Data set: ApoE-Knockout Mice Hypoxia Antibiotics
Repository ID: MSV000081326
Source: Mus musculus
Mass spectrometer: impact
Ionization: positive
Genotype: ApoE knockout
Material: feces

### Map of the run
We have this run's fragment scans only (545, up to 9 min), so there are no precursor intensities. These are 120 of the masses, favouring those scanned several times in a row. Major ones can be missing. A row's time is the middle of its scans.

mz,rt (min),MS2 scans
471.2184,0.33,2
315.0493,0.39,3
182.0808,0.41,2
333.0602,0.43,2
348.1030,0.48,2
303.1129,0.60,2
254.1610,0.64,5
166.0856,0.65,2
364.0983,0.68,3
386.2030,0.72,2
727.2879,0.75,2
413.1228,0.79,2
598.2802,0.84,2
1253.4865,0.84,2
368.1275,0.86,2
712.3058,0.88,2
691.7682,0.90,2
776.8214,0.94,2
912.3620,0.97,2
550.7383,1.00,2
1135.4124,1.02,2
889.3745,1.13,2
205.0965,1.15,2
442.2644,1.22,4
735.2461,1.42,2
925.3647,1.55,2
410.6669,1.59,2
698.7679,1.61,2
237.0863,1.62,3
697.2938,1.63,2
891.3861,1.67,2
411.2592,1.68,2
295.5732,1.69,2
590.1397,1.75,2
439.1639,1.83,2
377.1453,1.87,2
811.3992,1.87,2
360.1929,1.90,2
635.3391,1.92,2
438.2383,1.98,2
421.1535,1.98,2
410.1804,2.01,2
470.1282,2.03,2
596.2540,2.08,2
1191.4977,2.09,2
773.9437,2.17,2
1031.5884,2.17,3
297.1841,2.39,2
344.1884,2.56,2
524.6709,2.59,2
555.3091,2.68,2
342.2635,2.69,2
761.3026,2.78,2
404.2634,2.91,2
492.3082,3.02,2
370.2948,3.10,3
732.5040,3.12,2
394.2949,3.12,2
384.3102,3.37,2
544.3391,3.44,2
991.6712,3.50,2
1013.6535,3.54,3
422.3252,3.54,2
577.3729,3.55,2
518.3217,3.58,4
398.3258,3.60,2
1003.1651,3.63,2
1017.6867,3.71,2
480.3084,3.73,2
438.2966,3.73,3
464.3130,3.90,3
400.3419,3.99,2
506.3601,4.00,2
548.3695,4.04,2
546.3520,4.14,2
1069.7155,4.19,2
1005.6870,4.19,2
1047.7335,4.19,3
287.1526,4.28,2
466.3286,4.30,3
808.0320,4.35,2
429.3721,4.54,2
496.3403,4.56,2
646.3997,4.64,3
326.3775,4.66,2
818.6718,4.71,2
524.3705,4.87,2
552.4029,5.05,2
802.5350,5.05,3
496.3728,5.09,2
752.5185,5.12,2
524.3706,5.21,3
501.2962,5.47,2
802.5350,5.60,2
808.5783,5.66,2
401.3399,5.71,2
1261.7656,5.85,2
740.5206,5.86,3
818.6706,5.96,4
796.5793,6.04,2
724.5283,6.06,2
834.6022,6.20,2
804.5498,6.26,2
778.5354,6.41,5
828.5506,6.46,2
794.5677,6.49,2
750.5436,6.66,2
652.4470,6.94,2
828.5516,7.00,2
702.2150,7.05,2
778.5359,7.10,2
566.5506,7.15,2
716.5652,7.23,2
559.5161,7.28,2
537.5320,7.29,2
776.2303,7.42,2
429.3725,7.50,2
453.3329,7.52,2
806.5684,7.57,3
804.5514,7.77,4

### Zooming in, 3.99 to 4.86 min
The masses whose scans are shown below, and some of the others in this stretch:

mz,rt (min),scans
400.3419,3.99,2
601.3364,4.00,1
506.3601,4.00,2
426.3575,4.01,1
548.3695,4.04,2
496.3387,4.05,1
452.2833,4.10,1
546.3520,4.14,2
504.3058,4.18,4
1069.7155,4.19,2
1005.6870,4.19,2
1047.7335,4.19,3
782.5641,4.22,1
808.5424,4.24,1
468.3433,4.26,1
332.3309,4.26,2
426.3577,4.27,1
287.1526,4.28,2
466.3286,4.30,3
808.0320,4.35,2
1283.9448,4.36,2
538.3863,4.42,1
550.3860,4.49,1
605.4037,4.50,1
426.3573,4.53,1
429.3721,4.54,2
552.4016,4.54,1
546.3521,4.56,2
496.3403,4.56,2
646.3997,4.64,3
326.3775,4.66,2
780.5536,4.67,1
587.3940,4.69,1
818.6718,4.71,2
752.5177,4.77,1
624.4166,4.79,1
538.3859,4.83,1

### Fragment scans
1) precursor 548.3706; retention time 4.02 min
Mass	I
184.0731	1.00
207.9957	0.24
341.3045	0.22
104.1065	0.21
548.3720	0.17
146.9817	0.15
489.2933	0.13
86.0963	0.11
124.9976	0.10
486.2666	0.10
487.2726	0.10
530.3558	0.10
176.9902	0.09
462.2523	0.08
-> Likely the lipid LPC 20:2 (C28H54NO7P, [M+H]+). Confidence 0.76.
Peaks:
- 86.0963 C5H12N+
- 104.1065 C5H14NO+
- 184.0731 C5H15NO4P+
- 341.3045 C21H41O3+
- 548.3720 precursor

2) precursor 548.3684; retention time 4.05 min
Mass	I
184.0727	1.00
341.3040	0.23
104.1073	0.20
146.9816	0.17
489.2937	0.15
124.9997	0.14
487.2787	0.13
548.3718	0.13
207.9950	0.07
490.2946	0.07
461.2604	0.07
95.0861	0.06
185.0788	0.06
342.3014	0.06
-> A weak lead: LPC 20:2, C28H54NO7P, [M+H]+. Confidence 0.63.
Peaks:
- 95.0861 C7H11+
- 104.1073 C5H14NO+
- 124.9997 C2H6O4P+
- 184.0727 C5H15NO4P+
- 341.3040 C21H41O3+
- 489.2937 C25H46O7P+ (loss of C3H9N)
- 548.3718 precursor

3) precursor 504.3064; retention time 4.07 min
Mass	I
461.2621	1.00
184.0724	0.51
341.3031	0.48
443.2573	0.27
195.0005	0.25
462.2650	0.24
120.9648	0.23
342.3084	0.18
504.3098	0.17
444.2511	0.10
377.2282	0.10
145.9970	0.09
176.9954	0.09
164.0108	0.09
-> Likely the lipid LPE 18:0 (C23H48NO7P, [M+Na]+). A better scan would help confirm this. Confidence 0.77.
Peaks:
- 145.9970 C2H6NNaO3P+
- 341.3031 C21H41O3+ (loss of C2H7NNaO4P)
- 461.2621 C21H43NaO7P+ (loss of C2H5N)
- 504.3098 precursor

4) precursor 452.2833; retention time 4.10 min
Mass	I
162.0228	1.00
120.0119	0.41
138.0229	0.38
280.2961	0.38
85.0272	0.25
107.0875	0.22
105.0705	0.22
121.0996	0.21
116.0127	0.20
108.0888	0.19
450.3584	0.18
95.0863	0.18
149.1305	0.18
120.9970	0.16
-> Ion formula probably C25H42NO4S+. A better scan would help confirm this.

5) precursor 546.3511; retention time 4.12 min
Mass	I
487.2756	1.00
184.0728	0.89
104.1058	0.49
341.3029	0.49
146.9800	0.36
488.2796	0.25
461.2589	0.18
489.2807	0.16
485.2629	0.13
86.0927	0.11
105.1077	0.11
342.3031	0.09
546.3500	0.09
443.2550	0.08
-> A weak lead: LPC 18:0, C26H54NO7P, [M+Na]+. Confidence 0.70.
Peaks:
- 104.1058 C5H14NO+
- 341.3029 C21H41O3+
- 487.2756 C23H45NaO7P+ (loss of C3H9N)
- 546.3500 precursor

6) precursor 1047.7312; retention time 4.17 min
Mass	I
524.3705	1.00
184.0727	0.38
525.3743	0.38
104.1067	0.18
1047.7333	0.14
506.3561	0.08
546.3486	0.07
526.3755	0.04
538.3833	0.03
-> Appears at about the same time as scan 5, and the two masses fit one molecule, C26H54NO7P, as [M+Na]+ there and [2M+H]+ here. That would make the ion C52H109N2O14P2+.

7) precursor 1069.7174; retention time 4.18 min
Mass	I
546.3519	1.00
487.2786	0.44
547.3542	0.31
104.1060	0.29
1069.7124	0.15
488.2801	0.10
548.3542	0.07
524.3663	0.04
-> Comes out with scan 5, and the two masses fit one molecule, C26H54NO7P, as [M+Na]+ there and [2M+Na]+ here. So this ion is probably C52H108N2NaO14P2+.

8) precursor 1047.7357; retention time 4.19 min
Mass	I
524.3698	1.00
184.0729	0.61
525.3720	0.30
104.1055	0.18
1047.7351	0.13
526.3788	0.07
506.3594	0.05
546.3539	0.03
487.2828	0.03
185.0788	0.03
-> Comes out with scan 5, and together they fit one molecule, C26H54NO7P, as [M+Na]+ there and [2M+H]+ here. That would make the ion C52H109N2O14P2+.

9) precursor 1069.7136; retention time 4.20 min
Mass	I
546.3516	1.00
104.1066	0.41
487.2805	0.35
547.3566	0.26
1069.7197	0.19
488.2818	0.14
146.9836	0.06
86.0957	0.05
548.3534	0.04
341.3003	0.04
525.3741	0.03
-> Appears at about the same time as scan 5, and together they fit one molecule, C26H54NO7P, as [M+Na]+ there and [2M+Na]+ here. So this ion is probably C52H108N2NaO14P2+.

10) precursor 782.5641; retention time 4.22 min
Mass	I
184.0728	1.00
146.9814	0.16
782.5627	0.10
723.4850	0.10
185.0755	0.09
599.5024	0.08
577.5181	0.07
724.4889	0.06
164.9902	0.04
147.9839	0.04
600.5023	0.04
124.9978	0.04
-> Ion formula probably C42H82NNaO8P+. Confidence 0.84. Likely class: Glycerophospholipids.
Peaks:
- 146.9814 C2H5NaO4P+
- 577.5181 C37H69O4+
- 599.5024 C39H67O4+
- 724.4889 C38H72NNaO8P+ (loss of C4H10)
- 782.5627 precursor

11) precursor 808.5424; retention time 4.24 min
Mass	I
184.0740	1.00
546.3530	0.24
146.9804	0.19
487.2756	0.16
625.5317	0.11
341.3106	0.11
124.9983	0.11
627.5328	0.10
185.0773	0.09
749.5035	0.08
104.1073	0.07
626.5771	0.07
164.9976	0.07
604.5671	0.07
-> Fragments with one fitting formula: 104.1073 C5H14NO+.

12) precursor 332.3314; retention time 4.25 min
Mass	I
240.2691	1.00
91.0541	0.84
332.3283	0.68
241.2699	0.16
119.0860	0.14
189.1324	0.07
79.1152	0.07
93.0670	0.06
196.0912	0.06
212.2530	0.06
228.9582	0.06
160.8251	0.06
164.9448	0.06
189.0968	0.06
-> Ion formula C23H42N+; adduct and structure open. A better scan would help confirm this.

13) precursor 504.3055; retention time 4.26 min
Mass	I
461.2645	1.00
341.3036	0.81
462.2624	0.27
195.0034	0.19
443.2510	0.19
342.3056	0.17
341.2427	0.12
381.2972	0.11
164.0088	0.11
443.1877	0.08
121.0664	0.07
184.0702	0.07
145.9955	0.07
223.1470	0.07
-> Ion formula C23H48NNaO7P+; adduct and structure open. A better scan would help confirm this.

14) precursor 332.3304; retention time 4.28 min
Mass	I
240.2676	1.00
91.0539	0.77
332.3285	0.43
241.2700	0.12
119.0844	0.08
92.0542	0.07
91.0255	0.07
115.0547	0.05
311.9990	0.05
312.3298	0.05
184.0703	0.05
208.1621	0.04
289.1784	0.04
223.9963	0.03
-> Ion formula C23H42N+; adduct and structure open. Confidence 0.97. Likely class: Benzene and substituted derivatives. A better scan would help confirm this.
Peaks:
- 91.0539 C7H7+
- 119.0844 C9H11+
- 240.2676 C16H34N+ (loss of C7H8)
- 332.3285 precursor

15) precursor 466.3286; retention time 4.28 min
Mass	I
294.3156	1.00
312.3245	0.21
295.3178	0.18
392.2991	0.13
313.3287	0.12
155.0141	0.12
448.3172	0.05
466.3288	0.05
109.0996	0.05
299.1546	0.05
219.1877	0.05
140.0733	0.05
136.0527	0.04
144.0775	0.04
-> Likely formula C23H48NO6P ([M+H]+, ion C23H49NO6P+). Confidence 0.72. Likely class: Glycerophospholipids. A better scan would help confirm this.
Peaks:
- 294.3156 C20H40N+ (loss of C3H9O6P)
- 312.3245 C20H42NO+ (loss of C3H7O5P)
- 448.3172 C23H47NO5P+ (loss of H2O)
- 466.3288 precursor

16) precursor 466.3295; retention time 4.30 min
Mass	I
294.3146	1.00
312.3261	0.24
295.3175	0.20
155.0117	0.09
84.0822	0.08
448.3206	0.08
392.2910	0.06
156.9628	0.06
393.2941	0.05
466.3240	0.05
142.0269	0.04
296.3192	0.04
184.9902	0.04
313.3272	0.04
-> Likely formula C23H48NO6P ([M+H]+, ion C23H49NO6P+). Confidence 0.72. Likely class: Glycerophospholipids. A better scan would help confirm this.
Peaks:
- 294.3146 C20H40N+ (loss of C3H9O6P)
- 312.3261 C20H42NO+ (loss of C3H7O5P)
- 392.2910 C20H43NO4P+ (loss of C3H6O2)
- 466.3240 precursor

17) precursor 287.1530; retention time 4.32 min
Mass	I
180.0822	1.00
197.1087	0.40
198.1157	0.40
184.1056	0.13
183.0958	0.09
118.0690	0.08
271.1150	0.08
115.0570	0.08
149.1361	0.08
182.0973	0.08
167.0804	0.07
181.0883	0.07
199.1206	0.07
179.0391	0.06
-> Ion formula probably C20H19N2+. A better scan would help confirm this.

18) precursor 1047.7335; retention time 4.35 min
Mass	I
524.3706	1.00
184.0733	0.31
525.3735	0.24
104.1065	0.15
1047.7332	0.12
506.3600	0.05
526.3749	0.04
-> This mass peaks at the same time as that of scan 5, and together they fit one molecule, C26H54NO7P, as [M+Na]+ there and [2M+H]+ here. So this ion is probably C52H109N2O14P2+.

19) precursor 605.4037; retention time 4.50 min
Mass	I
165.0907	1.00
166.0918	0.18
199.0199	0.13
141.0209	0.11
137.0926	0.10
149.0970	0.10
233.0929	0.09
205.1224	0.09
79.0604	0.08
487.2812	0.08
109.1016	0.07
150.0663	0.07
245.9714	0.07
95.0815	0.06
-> Ion formula C35H57O8+; adduct and structure open. Confidence 0.98. Likely class: Prenol lipids.
Peaks:
- 109.1016 C8H13+
- 165.0907 C10H13O2+
- 205.1224 C13H17O2+

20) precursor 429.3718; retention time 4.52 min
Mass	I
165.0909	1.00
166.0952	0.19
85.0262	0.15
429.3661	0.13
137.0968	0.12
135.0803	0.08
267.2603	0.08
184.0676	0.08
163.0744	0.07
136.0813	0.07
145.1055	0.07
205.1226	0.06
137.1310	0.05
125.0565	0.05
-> Ion formula C29H49O2+; adduct and structure open. A better scan would help confirm this. Confidence 0.97.
Peaks:
- 135.0803 C9H11O+
- 163.0744 C10H11O2+
- 165.0909 C10H13O2+
- 429.3661 precursor

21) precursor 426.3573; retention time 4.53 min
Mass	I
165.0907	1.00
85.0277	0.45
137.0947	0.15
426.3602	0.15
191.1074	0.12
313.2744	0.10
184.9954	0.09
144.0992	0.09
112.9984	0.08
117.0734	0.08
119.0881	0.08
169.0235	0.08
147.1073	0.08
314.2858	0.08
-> Ion formula probably C25H48NO4+. Confidence 0.80.
Peaks:
- 85.0277 C4H5O2+
- 137.0947 C9H13O+
- 165.0907 C10H13O2+
- 313.2744 C22H35N+•
- 426.3602 precursor

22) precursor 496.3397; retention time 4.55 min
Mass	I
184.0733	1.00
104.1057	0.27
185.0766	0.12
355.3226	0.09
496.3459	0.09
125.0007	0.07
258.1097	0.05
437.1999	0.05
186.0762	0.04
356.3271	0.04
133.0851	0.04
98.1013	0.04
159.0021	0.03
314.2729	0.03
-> Ion formula C24H51NO7P+; adduct and structure open. Confidence 0.98. Likely class: Glycerophospholipids. A better scan would help confirm this.
Peaks:
- 104.1057 C5H14NO+
- 184.0733 C5H15NO4P+
- 258.1097 C8H21NO6P+

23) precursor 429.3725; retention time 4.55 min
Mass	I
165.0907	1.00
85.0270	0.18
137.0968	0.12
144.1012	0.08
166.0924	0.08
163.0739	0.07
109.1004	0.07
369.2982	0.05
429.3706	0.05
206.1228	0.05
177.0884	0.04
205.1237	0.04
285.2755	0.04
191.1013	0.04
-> Ion formula C29H49O2+; adduct and structure open. A better scan would help confirm this. Confidence 0.97.
Peaks:
- 109.1004 C8H13+
- 163.0739 C10H11O2+
- 165.0907 C10H13O2+
- 429.3706 precursor

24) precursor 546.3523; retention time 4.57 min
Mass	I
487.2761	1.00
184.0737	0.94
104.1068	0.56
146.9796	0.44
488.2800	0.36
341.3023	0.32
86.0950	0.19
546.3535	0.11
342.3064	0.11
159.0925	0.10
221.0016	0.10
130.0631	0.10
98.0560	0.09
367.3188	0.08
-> Ion formula C26H54NNaO7P+; adduct and structure open.

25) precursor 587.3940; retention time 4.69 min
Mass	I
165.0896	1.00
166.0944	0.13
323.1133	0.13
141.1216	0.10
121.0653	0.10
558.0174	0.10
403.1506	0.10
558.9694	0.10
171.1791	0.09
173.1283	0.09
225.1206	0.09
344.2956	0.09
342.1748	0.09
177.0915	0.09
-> Ion formula probably C35H55O7+. Confidence 0.71.
Peaks:
- 121.0653 C8H9O+
- 165.0896 C10H13O2+

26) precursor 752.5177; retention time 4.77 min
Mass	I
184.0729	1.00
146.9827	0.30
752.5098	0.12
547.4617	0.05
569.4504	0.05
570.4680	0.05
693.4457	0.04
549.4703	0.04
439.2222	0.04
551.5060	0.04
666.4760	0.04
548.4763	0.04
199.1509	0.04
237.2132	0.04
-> Ion formula probably C40H76NNaO8P+. Confidence 0.86. Likely class: Glycerophospholipids. A better scan would help confirm this.
Peaks:
- 146.9827 C4H4O4P+
- 439.2222 C21H37NaO6P+
- 693.4457 C37H67NaO8P+ (loss of C3H9N)
- 752.5098 precursor

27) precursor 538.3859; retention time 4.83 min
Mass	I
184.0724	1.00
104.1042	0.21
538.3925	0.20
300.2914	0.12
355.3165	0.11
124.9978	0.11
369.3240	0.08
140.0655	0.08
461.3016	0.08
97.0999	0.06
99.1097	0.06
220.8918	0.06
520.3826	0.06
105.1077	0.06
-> A weak lead: LPC 19:0, C27H56NO7P, [M+H]+. Confidence 0.59.
Peaks:
- 97.0999 C7H13+
- 184.0724 C5H15NO4P+
- 461.3016 C24H46O6P+

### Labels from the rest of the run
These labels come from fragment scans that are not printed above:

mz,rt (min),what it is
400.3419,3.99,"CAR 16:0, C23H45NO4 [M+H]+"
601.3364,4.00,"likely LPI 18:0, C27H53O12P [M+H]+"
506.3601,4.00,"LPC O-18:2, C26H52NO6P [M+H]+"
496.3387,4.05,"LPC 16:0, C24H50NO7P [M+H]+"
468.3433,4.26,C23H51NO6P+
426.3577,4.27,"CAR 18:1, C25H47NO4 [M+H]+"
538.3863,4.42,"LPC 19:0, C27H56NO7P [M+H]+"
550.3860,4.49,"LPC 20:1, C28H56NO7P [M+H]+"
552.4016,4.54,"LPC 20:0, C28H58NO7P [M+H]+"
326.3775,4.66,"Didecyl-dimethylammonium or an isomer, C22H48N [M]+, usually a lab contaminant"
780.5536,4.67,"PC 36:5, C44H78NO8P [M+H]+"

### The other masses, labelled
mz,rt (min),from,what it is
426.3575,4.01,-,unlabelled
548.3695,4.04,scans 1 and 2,"likely LPC 20:2, C28H54NO7P [M+H]+"
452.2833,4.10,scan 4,tentatively C25H42NO4S+
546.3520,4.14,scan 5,"tentatively LPC 18:0, C26H54NO7P [M+Na]+"
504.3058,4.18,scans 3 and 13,"likely LPE 18:0, C23H48NO7P [M+Na]+"
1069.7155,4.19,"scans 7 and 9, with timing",probably [2M+Na]+ of the molecule that gives 546.3520 (tentatively LPC 18:0)
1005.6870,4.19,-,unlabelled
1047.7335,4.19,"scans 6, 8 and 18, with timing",probably [2M+H]+ of the molecule that gives 546.3520 (tentatively LPC 18:0)
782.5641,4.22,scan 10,tentatively C42H82NNaO8P+
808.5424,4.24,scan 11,unlabelled
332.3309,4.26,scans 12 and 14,probably C23H42N+
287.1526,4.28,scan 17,tentatively C20H19N2+
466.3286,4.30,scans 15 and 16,probably C23H48NO6P [M+H]+
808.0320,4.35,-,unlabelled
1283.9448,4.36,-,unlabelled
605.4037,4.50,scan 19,C35H57O8+
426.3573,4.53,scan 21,tentatively C25H48NO4+
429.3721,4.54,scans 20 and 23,probably C29H49O2+
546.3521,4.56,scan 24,probably C26H54NNaO7P+
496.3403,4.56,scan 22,probably C24H51NO7P+
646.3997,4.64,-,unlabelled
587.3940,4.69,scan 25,tentatively C35H55O7+
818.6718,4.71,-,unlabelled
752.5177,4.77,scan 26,tentatively C40H76NNaO8P+
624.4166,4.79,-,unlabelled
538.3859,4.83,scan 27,"tentatively LPC 19:0, C27H56NO7P [M+H]+, often an added standard"

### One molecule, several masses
- At 4.14 min, 3 masses probably come from one molecule, tentatively LPC 18:0 (C26H54NO7P): 546.3520 [M+Na]+, 1047.7335 [2M+H]+ and 1069.7155 [2M+Na]+.